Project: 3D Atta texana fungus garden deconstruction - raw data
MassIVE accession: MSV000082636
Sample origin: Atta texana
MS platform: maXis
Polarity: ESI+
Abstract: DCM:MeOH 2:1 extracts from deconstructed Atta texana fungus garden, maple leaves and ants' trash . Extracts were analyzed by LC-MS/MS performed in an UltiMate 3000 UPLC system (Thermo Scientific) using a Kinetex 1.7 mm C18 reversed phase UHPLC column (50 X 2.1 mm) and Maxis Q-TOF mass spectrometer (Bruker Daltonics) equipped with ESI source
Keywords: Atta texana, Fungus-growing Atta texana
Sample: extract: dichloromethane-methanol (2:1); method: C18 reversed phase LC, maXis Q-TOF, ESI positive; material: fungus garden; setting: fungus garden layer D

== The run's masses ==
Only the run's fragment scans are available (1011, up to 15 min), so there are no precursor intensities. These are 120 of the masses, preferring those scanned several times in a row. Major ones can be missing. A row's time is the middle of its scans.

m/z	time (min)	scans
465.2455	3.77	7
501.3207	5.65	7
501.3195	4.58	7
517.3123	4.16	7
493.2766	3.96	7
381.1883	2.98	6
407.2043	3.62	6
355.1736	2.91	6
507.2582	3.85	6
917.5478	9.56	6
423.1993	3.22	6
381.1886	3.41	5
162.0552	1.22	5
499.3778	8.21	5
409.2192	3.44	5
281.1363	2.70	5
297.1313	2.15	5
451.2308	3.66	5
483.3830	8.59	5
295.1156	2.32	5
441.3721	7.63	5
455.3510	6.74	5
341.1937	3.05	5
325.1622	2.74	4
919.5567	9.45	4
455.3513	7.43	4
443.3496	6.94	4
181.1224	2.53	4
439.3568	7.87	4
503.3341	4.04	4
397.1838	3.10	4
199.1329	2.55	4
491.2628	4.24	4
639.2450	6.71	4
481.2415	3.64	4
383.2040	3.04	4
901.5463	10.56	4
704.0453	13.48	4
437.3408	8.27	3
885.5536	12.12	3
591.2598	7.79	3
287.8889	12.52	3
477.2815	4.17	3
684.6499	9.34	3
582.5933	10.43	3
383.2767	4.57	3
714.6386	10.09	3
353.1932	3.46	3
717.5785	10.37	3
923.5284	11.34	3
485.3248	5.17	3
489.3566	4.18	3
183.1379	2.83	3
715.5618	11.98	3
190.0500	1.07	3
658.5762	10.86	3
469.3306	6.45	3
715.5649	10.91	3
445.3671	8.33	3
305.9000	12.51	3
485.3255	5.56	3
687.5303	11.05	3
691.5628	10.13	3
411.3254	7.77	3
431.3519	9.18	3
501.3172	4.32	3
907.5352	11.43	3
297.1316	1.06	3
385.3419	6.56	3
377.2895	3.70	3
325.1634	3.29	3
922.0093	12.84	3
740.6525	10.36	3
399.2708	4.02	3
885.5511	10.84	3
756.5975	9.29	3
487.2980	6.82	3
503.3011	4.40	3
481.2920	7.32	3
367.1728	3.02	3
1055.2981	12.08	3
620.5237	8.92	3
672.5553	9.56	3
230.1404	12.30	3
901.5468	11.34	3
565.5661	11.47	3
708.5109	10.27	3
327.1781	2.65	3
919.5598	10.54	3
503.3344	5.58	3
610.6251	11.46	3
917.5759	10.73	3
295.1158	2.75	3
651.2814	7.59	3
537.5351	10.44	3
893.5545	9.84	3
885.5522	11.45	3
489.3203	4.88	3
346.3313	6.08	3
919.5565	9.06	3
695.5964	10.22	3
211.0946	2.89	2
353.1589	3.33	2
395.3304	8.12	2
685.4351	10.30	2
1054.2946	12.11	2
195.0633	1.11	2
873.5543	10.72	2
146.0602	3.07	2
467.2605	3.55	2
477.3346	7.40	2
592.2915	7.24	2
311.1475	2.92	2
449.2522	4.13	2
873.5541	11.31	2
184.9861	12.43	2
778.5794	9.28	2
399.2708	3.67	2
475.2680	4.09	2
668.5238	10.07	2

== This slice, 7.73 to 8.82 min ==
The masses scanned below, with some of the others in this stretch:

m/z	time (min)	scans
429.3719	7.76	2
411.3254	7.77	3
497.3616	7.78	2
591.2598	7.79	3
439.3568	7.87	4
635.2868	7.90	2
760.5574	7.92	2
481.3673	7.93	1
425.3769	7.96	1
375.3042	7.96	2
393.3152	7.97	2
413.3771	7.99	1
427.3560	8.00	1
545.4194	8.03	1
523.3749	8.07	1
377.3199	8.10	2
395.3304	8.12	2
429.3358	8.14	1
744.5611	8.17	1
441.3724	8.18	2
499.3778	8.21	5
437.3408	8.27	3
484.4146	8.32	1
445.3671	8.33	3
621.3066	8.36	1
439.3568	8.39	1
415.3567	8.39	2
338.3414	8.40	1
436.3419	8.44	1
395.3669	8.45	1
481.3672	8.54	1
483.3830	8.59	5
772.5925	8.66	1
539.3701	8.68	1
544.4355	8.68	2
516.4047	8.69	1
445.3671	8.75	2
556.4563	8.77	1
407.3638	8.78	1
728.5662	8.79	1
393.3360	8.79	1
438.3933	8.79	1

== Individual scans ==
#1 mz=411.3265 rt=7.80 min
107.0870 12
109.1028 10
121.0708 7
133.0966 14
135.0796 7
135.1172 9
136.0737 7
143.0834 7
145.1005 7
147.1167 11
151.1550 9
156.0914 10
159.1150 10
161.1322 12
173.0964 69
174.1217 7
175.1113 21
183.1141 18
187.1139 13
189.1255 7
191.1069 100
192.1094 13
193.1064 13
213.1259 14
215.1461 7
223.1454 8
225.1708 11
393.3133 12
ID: Composition C28H43O2+; not identified further.
Peak formulas, by exact mass: m/z 393.3133 C28H41O+ loss of H2O | m/z 191.1069 C12H15O2+ | m/z 175.1113 C12H15O+ | m/z 173.0964 C12H13O+ | m/z 161.1322 C12H17+ | m/z 147.1167 C11H15+ | m/z 145.1005 C11H13+ | m/z 135.1172 C10H15+ | m/z 135.0796 C9H11O+

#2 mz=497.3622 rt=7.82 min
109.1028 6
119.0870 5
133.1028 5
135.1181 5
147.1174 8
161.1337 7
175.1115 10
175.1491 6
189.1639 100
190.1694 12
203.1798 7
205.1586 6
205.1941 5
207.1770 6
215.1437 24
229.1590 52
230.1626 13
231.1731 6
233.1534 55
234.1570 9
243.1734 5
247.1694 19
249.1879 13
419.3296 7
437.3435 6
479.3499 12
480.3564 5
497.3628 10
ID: Composition C32H49O4+; not identified further.
Peak formulas, by exact mass: m/z 497.3628 precursor | m/z 479.3499 C32H47O3+ loss of H2O | m/z 419.3296 C30H43O+ loss of C2H6O3 | m/z 247.1694 C16H23O2+ | m/z 243.1734 C17H23O+ | m/z 233.1534 C15H21O2+ | m/z 231.1731 C16H23O+ | m/z 229.1590 C16H21O+ | m/z 215.1437 C15H19O+ | m/z 205.1941 C15H25+ | m/z 205.1586 C14H21O+ | m/z 203.1798 C15H23+ | m/z 189.1639 C14H21+ | m/z 175.1115 C12H15O+ | m/z 147.1174 C11H15+

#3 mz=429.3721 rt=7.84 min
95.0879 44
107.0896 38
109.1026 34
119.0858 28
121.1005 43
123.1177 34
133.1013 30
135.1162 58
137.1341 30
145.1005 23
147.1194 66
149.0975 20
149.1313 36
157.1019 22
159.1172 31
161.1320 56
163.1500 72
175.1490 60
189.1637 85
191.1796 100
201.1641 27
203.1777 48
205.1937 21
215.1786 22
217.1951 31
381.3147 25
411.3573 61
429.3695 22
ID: Composition C29H49O2+; not identified further. Another ion of the same compound would help confirm this.
Peak formulas, by exact mass: m/z 429.3695 precursor | m/z 381.3147 C27H41O+ | m/z 217.1951 C16H25+ | m/z 215.1786 C16H23+ | m/z 201.1641 C15H21+ | m/z 191.1796 C14H23+ | m/z 189.1637 C14H21+ | m/z 175.1490 C13H19+ | m/z 161.1320 C12H17+ | m/z 159.1172 C12H15+ | m/z 157.1019 C12H13+ | m/z 145.1005 C11H13+ | m/z 135.1162 C10H15+ | m/z 123.1177 C9H15+ | m/z 121.1005 C9H13+ | m/z 119.0858 C9H11+

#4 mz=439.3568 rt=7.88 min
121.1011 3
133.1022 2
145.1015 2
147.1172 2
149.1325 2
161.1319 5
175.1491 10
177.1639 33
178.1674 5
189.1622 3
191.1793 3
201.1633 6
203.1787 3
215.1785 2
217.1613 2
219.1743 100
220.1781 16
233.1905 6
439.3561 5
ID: Ion C30H47O2+, likely [M+H]+ of C30H46O2; structure open. Class: Prenol lipids.
Peak formulas, by exact mass: m/z 439.3561 precursor | m/z 233.1905 C16H25O+ | m/z 219.1743 C15H23O+ | m/z 201.1633 C15H21+ | m/z 177.1639 C13H21+ | m/z 161.1319 C12H17+

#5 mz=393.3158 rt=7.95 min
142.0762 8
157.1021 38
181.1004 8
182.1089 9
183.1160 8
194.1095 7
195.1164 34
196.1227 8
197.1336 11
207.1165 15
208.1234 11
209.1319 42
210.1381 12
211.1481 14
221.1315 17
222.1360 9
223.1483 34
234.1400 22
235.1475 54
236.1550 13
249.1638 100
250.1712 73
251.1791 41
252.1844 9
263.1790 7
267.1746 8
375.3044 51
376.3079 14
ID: Ion formula probably C28H41O+.
Peak formulas, by exact mass: m/z 375.3044 C28H39+ loss of H2O | m/z 267.1746 C19H23O+ | m/z 263.1790 C20H23+ | m/z 251.1791 C19H23+ | m/z 250.1712 C19H22+• | m/z 249.1638 C19H21+ | m/z 236.1550 C18H20+• | m/z 235.1475 C18H19+ | m/z 234.1400 C18H18+• | m/z 223.1483 C17H19+ | m/z 221.1315 C17H17+ | m/z 211.1481 C16H19+ | m/z 209.1319 C16H17+ | m/z 208.1234 C16H16+• | m/z 207.1165 C16H15+ | m/z 195.1164 C15H15+ | m/z 183.1160 C14H15+ | m/z 181.1004 C14H13+

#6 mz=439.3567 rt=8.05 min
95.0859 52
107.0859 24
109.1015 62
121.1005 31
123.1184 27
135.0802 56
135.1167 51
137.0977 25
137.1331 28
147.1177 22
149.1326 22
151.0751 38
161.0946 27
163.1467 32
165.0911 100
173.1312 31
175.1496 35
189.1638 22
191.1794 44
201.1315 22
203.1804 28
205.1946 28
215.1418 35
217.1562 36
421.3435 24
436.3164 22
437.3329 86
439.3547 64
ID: Composition C30H47O2+; not identified further.
Peak formulas, by exact mass: m/z 439.3547 precursor | m/z 215.1418 C15H19O+ | m/z 205.1946 C15H25+ | m/z 191.1794 C14H23+ | m/z 189.1638 C14H21+ | m/z 165.0911 C10H13O2+ | m/z 151.0751 C9H11O2+ | m/z 149.1326 C11H17+ | m/z 137.1331 C10H17+ | m/z 135.1167 C10H15+ | m/z 135.0802 C9H11O+ | m/z 121.1005 C9H13+ | m/z 109.1015 C8H13+ | m/z 107.0859 C8H11+ | m/z 95.0859 C7H11+

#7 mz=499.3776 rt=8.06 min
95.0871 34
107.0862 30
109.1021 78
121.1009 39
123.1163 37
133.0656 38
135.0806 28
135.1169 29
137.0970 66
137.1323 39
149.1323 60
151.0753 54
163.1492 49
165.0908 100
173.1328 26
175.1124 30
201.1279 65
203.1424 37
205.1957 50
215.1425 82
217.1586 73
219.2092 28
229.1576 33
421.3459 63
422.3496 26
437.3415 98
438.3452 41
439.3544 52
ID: Composition C32H51O4+; not identified further.
Peak formulas, by exact mass: m/z 439.3544 C30H47O2+ loss of C2H4O2 | m/z 437.3415 C30H45O2+ loss of C2H6O2 | m/z 421.3459 C30H45O+ loss of C2H6O3 | m/z 229.1576 C16H21O+ | m/z 217.1586 C15H21O+ | m/z 215.1425 C15H19O+ | m/z 205.1957 C15H25+ | m/z 203.1424 C14H19O+ | m/z 201.1279 C14H17O+ | m/z 175.1124 C12H15O+ | m/z 173.1328 C13H17+ | m/z 165.0908 C10H13O2+ | m/z 151.0753 C9H11O2+ | m/z 149.1323 C11H17+ | m/z 137.1323 C10H17+ | m/z 137.0970 C9H13O+ | m/z 135.1169 C10H15+ | m/z 135.0806 C9H11O+ | m/z 133.0656 C9H9O+ | m/z 123.1163 C9H15+ | m/z 121.1009 C9H13+ | m/z 107.0862 C8H11+

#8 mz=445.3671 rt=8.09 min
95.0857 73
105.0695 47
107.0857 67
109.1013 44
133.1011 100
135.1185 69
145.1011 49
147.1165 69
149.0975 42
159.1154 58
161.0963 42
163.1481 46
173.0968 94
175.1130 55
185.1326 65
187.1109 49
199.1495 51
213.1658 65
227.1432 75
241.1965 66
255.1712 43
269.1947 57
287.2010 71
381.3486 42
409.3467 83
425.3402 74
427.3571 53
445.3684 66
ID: Composition C29H49O3+; not identified further. Class: Steroids and steroid derivatives.
Peak formulas, by exact mass: m/z 445.3684 precursor | m/z 427.3571 C29H47O2+ loss of H2O | m/z 409.3467 C29H45O+ loss of 2 H2O | m/z 287.2010 C19H27O2+ | m/z 227.1432 C16H19O+ | m/z 187.1109 C13H15O+ | m/z 185.1326 C14H17+ | m/z 173.0968 C12H13O+ | m/z 163.1481 C12H19+ | m/z 161.0963 C11H13O+ | m/z 147.1165 C11H15+ | m/z 145.1011 C11H13+ | m/z 109.1013 C8H13+ | m/z 107.0857 C8H11+ | m/z 105.0695 C8H9+ | m/z 95.0857 C7H11+

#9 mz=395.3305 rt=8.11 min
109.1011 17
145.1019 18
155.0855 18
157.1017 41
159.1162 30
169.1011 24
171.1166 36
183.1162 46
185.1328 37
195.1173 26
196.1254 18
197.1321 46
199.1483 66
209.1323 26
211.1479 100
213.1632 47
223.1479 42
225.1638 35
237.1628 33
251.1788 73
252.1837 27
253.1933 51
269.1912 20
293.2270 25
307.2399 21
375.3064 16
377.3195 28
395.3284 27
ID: Composition C28H43O+; not identified further. Class: Steroids and steroid derivatives.
Peak formulas, by exact mass: m/z 395.3284 precursor | m/z 377.3195 C28H41+ loss of H2O | m/z 293.2270 C22H29+ | m/z 251.1788 C19H23+ | m/z 237.1628 C18H21+ | m/z 225.1638 C17H21+ | m/z 223.1479 C17H19+ | m/z 213.1632 C16H21+ | m/z 211.1479 C16H19+ | m/z 209.1323 C16H17+ | m/z 199.1483 C15H19+ | m/z 197.1321 C15H17+ | m/z 196.1254 C15H16+• | m/z 195.1173 C15H15+ | m/z 185.1328 C14H17+ | m/z 183.1162 C14H15+ | m/z 171.1166 C13H15+ | m/z 169.1011 C13H13+ | m/z 159.1162 C12H15+ | m/z 157.1017 C12H13+ | m/z 155.0855 C12H11+ | m/z 145.1019 C11H13+ | m/z 109.1011 C8H13+

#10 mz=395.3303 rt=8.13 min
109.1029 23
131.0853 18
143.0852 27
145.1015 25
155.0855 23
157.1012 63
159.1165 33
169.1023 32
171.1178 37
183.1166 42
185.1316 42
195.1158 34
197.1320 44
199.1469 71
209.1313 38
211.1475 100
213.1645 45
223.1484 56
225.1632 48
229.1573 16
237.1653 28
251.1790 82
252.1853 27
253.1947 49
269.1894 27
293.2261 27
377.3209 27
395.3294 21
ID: Composition C28H43O+; not identified further. Class: Steroids and steroid derivatives.
Peak formulas, by exact mass: m/z 395.3294 precursor | m/z 377.3209 C28H41+ loss of H2O | m/z 293.2261 C22H29+ | m/z 269.1894 C19H25O+ | m/z 253.1947 C19H25+ | m/z 251.1790 C19H23+ | m/z 229.1573 C16H21O+ | m/z 225.1632 C17H21+ | m/z 223.1484 C17H19+ | m/z 213.1645 C16H21+ | m/z 211.1475 C16H19+ | m/z 209.1313 C16H17+ | m/z 197.1320 C15H17+ | m/z 195.1158 C15H15+ | m/z 185.1316 C14H17+ | m/z 183.1166 C14H15+ | m/z 159.1165 C12H15+ | m/z 157.1012 C12H13+ | m/z 155.0855 C12H11+ | m/z 145.1015 C11H13+ | m/z 143.0852 C11H11+ | m/z 131.0853 C10H11+
Ranked candidates: Cerevisterol, CC(C)C(C)C=CC(C)C1CCC2C3=CC(O)C4(O)CC(O)CCC4(C)C3CCC21C as [M+H-2H2O]+, p=0.17 | ergosta-5,7,22,24(28)-tetraen-3beta-ol, C=C(C=CC(C)C1CCC2C3=CC=C4CC(O)CCC4(C)C3CCC21C)C(C)C as [M+H]+, p=0.14 | 2beta,3beta,12alpha-trihydroxyergosta-7,22-diene, CC(C)C(C)C=CC(C)C1CCC2C3=CCC4CC(O)C(O)CC4(C)C3CC(O)C21C as [M+H-2H2O]+, p=0.06 | none of these, p=0.63

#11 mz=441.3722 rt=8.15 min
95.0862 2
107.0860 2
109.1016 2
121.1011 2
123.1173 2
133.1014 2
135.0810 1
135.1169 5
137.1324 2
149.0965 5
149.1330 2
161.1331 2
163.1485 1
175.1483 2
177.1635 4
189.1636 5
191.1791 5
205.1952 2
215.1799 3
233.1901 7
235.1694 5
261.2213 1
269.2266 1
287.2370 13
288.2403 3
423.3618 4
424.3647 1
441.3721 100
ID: [M+H]+ of C30H48O2. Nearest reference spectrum 11-oxo-alpha-amyrin, CC1CCC2(C)CCC3(C)C(=CC(=O)C4C5(C)CCC(O)C(C)(C)C5CCC43C)C2C1C; the fit is partial, so an isomer is as likely. Class: Lipids and lipid-like molecules > Prenol lipids.
Peak formulas, by exact mass: m/z 441.3721 precursor | m/z 423.3618 C30H47O+ loss of H2O | m/z 287.2370 C20H31O+ | m/z 269.2266 C20H29+ | m/z 235.1694 C15H23O2+ | m/z 233.1901 C16H25O+ | m/z 215.1799 C16H23+ | m/z 191.1791 C14H23+ | m/z 189.1636 C14H21+ | m/z 177.1635 C13H21+ | m/z 175.1483 C13H19+ | m/z 163.1485 C12H19+ | m/z 161.1331 C12H17+ | m/z 149.1330 C11H17+ | m/z 149.0965 C10H13O+ | m/z 137.1324 C10H17+ | m/z 135.1169 C10H15+ | m/z 135.0810 C9H11O+ | m/z 123.1173 C9H15+ | m/z 121.1011 C9H13+ | m/z 109.1016 C8H13+ | m/z 107.0860 C8H11+ | m/z 95.0862 C7H11+

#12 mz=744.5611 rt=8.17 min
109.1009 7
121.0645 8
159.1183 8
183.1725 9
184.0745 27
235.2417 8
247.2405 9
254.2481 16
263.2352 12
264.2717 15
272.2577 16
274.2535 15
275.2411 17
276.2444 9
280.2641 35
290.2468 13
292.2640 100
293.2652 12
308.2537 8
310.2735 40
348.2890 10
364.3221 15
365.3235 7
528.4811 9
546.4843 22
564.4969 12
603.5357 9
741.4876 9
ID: Composition C41H78NO10+; not identified further. Class: Sphingolipids.
Peak formulas, by exact mass: m/z 603.5357 C39H71O4+ | m/z 564.4969 C35H66NO4+ | m/z 364.3221 C23H42NO2+ | m/z 348.2890 C22H38NO2+ | m/z 310.2735 C19H36NO2+ | m/z 292.2640 C19H34NO+ | m/z 290.2468 C19H32NO+ | m/z 280.2641 C18H34NO+ | m/z 274.2535 C19H32N+ | m/z 272.2577 C16H34NO2+ | m/z 254.2481 C16H32NO+ | m/z 247.2405 C18H31+ | m/z 235.2417 C17H31+ | m/z 121.0645 C8H9O+ | m/z 109.1009 C8H13+

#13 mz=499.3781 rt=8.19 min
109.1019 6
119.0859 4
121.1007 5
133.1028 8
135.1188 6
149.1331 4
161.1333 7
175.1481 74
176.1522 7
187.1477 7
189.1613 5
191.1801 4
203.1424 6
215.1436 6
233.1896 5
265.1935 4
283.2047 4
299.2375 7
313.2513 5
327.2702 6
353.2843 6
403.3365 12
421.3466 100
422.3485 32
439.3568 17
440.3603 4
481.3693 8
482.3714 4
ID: Composition C32H51O4+; not identified further.
Peak formulas, by exact mass: m/z 481.3693 C32H49O3+ loss of H2O | m/z 439.3568 C30H47O2+ loss of C2H4O2 | m/z 421.3466 C30H45O+ loss of C2H6O3 | m/z 403.3365 C30H43+ | m/z 353.2843 C25H37O+ | m/z 313.2513 C22H33O+ | m/z 299.2375 C21H31O+ | m/z 283.2047 C20H27O+ | m/z 265.1935 C20H25+ | m/z 233.1896 C16H25O+ | m/z 215.1436 C15H19O+ | m/z 203.1424 C14H19O+ | m/z 191.1801 C14H23+ | m/z 187.1477 C14H19+ | m/z 175.1481 C13H19+ | m/z 161.1333 C12H17+ | m/z 149.1331 C11H17+ | m/z 121.1007 C9H13+ | m/z 119.0859 C9H11+ | m/z 109.1019 C8H13+

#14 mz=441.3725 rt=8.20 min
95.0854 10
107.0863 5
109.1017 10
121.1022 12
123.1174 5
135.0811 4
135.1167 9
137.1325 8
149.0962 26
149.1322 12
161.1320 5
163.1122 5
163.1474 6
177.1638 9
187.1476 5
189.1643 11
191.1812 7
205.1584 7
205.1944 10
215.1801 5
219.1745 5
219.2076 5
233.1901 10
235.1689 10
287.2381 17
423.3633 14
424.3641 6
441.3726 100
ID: Ion C30H49O2+, likely [M+H]+ of C30H48O2; structure open. Class: Prenol lipids.
Peak formulas, by exact mass: m/z 441.3726 precursor | m/z 423.3633 C30H47O+ loss of H2O | m/z 287.2381 C20H31O+ | m/z 235.1689 C15H23O2+ | m/z 233.1901 C16H25O+ | m/z 219.1745 C15H23O+ | m/z 215.1801 C16H23+ | m/z 205.1944 C15H25+ | m/z 205.1584 C14H21O+ | m/z 189.1643 C14H21+ | m/z 187.1476 C14H19+ | m/z 177.1638 C13H21+ | m/z 163.1474 C12H19+ | m/z 163.1122 C11H15O+ | m/z 161.1320 C12H17+ | m/z 149.1322 C11H17+ | m/z 149.0962 C10H13O+ | m/z 137.1325 C10H17+ | m/z 135.1167 C10H15+ | m/z 135.0811 C9H11O+ | m/z 123.1174 C9H15+ | m/z 109.1017 C8H13+ | m/z 107.0863 C8H11+ | m/z 95.0854 C7H11+

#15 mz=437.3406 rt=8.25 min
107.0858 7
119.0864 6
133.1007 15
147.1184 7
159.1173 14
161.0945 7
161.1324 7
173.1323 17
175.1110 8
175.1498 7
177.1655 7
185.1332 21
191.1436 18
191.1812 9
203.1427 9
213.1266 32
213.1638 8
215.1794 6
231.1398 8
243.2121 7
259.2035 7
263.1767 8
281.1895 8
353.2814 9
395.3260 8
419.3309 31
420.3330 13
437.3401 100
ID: Ion C30H45O2+, likely [M+H]+ of C30H44O2; structure open. Class: Prenol lipids.
Peak formulas, by exact mass: m/z 437.3401 precursor | m/z 419.3309 C30H43O+ loss of H2O | m/z 281.1895 C20H25O+ | m/z 215.1794 C16H23+ | m/z 213.1638 C16H21+ | m/z 213.1266 C15H17O+ | m/z 203.1427 C14H19O+ | m/z 191.1436 C13H19O+ | m/z 185.1332 C14H17+ | m/z 175.1110 C12H15O+ | m/z 173.1323 C13H17+ | m/z 161.1324 C12H17+ | m/z 159.1173 C12H15+ | m/z 107.0858 C8H11+

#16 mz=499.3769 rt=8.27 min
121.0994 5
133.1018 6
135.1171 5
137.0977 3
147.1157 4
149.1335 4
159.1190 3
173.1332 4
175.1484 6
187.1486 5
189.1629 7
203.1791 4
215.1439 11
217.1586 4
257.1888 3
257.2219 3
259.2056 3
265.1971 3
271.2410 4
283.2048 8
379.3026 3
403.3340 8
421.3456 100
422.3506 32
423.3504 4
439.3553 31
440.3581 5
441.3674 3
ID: Composition C32H51O4+; not identified further.
Peak formulas, by exact mass: m/z 439.3553 C30H47O2+ loss of C2H4O2 | m/z 421.3456 C30H45O+ loss of C2H6O3 | m/z 403.3340 C30H43+ | m/z 283.2048 C20H27O+ | m/z 271.2410 C20H31+ | m/z 217.1586 C15H21O+ | m/z 215.1439 C15H19O+ | m/z 203.1791 C15H23+ | m/z 189.1629 C14H21+ | m/z 187.1486 C14H19+ | m/z 175.1484 C13H19+ | m/z 173.1332 C13H17+ | m/z 147.1157 C11H15+ | m/z 135.1171 C10H15+

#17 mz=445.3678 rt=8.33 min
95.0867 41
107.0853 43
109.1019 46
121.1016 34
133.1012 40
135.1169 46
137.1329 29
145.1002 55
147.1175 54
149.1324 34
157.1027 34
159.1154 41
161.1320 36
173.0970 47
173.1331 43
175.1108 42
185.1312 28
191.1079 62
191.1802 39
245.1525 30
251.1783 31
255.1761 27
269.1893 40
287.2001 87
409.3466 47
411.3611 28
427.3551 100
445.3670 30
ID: Composition C29H49O3+; not identified further.
Peak formulas, by exact mass: m/z 445.3670 precursor | m/z 427.3551 C29H47O2+ loss of H2O | m/z 409.3466 C29H45O+ loss of 2 H2O | m/z 287.2001 C19H27O2+ | m/z 245.1525 C16H21O2+ | m/z 191.1802 C14H23+ | m/z 175.1108 C12H15O+ | m/z 173.1331 C13H17+ | m/z 161.1320 C12H17+ | m/z 149.1324 C11H17+ | m/z 147.1175 C11H15+ | m/z 145.1002 C11H13+ | m/z 137.1329 C10H17+ | m/z 135.1169 C10H15+ | m/z 121.1016 C9H13+ | m/z 109.1019 C8H13+ | m/z 107.0853 C8H11+

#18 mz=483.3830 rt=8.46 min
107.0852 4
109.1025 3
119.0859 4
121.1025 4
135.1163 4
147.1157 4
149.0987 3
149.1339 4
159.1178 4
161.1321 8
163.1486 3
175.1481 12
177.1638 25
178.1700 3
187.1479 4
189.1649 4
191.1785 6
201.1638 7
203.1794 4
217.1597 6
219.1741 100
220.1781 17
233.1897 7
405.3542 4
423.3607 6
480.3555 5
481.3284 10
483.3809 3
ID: Ion C32H51O3+, likely [M+H]+ of C32H50O3; structure open.
Peak formulas, by exact mass: m/z 483.3809 precursor | m/z 423.3607 C30H47O+ loss of C2H4O2 | m/z 233.1897 C16H25O+ | m/z 219.1741 C15H23O+ | m/z 201.1638 C15H21+ | m/z 191.1785 C14H23+ | m/z 187.1479 C14H19+ | m/z 177.1638 C13H21+ | m/z 175.1481 C13H19+ | m/z 161.1321 C12H17+ | m/z 147.1157 C11H15+

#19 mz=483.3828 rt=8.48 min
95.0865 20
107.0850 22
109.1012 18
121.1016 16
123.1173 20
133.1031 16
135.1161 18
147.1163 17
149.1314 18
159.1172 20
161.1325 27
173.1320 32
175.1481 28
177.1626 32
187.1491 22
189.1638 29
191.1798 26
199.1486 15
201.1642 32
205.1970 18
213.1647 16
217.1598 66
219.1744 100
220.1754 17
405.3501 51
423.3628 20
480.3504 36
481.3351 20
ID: Ion C32H51O3+, likely [M+H]+ of C32H50O3; structure open.
Peak formulas, by exact mass: m/z 423.3628 C30H47O+ loss of C2H4O2 | m/z 405.3501 C30H45+ loss of C2H6O3 | m/z 219.1744 C15H23O+ | m/z 213.1647 C16H21+ | m/z 201.1642 C15H21+ | m/z 199.1486 C15H19+ | m/z 191.1798 C14H23+ | m/z 189.1638 C14H21+ | m/z 177.1626 C13H21+ | m/z 175.1481 C13H19+ | m/z 173.1320 C13H17+ | m/z 161.1325 C12H17+ | m/z 159.1172 C12H15+ | m/z 149.1314 C11H17+ | m/z 147.1163 C11H15+ | m/z 135.1161 C10H15+ | m/z 123.1173 C9H15+ | m/z 121.1016 C9H13+ | m/z 109.1012 C8H13+ | m/z 107.0850 C8H11+

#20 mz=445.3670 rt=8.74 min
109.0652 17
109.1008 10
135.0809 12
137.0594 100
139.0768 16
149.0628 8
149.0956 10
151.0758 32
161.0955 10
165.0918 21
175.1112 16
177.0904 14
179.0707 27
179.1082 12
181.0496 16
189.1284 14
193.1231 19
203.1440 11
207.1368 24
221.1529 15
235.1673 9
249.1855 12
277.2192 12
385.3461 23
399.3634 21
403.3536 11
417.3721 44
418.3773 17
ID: Ion formula probably C29H49O3+.
Peak formulas, by exact mass: m/z 417.3721 C28H49O2+ loss of CO | m/z 399.3634 C28H47O+ loss of CH2O2 | m/z 385.3461 C27H45O+ loss of C2H4O2 | m/z 249.1855 C16H25O2+ | m/z 221.1529 C14H21O2+ | m/z 207.1368 C13H19O2+ | m/z 193.1231 C12H17O2+ | m/z 179.0707 C10H11O3+ | m/z 177.0904 C11H13O2+ | m/z 175.1112 C12H15O+ | m/z 165.0918 C10H13O2+ | m/z 161.0955 C11H13O+ | m/z 151.0758 C9H11O2+ | m/z 149.0956 C10H13O+ | m/z 137.0594 C8H9O2+ | m/z 135.0809 C9H11O+ | m/z 109.1008 C8H13+ | m/z 109.0652 C7H9O+

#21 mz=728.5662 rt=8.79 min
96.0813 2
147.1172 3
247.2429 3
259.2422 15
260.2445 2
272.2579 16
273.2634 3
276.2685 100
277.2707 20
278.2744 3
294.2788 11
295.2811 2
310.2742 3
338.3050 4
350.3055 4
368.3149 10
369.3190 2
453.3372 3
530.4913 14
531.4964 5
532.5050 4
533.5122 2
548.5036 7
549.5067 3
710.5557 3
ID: Lipid HexCer 35:2;O3 (C41H77NO9, [M+H]+); chains and positions are not fixed.
Peak formulas, by exact mass: m/z 548.5036 C35H66NO3+ | m/z 530.4913 C35H64NO2+ | m/z 368.3149 C22H42NO3+ | m/z 338.3050 C21H40NO2+ | m/z 294.2788 C19H36NO+ | m/z 276.2685 C19H34N+ | m/z 272.2579 C16H34NO2+ | m/z 259.2422 C19H31+

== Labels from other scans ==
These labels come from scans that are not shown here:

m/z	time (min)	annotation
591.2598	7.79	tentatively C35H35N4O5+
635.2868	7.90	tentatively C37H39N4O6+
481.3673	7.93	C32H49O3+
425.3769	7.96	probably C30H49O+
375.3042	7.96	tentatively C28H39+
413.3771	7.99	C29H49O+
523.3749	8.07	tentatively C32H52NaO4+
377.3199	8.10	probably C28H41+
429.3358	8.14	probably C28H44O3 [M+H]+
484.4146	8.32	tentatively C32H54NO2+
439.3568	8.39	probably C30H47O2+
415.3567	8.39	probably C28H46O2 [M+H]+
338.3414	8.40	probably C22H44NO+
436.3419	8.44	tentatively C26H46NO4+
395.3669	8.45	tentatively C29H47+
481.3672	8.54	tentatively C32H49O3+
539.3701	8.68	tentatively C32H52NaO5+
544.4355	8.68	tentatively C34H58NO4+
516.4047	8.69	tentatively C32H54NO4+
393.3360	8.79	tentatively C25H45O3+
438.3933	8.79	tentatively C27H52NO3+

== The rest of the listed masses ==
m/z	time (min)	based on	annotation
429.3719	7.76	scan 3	probably C29H49O2+
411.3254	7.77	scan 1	C28H43O2+
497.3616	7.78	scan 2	C32H49O4+
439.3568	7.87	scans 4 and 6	probably C30H46O2 [M+H]+
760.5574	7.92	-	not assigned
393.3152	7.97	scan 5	tentatively C28H41O+
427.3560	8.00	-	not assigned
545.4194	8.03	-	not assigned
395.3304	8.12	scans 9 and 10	C28H43O+
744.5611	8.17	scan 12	C41H78NO10+
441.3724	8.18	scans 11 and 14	tentatively 11-oxo-alpha-amyrin or an isomer, C30H48O2 [M+H]+
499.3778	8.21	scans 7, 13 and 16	C32H51O4+
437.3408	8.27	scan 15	probably C30H44O2 [M+H]+
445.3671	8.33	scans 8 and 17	C29H49O3+
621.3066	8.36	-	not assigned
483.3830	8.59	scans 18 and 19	probably C32H50O3 [M+H]+
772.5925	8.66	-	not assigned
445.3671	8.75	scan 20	tentatively C29H49O3+
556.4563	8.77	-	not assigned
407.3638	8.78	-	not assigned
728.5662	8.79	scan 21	HexCer 35:2;O3, C41H77NO9 [M+H]+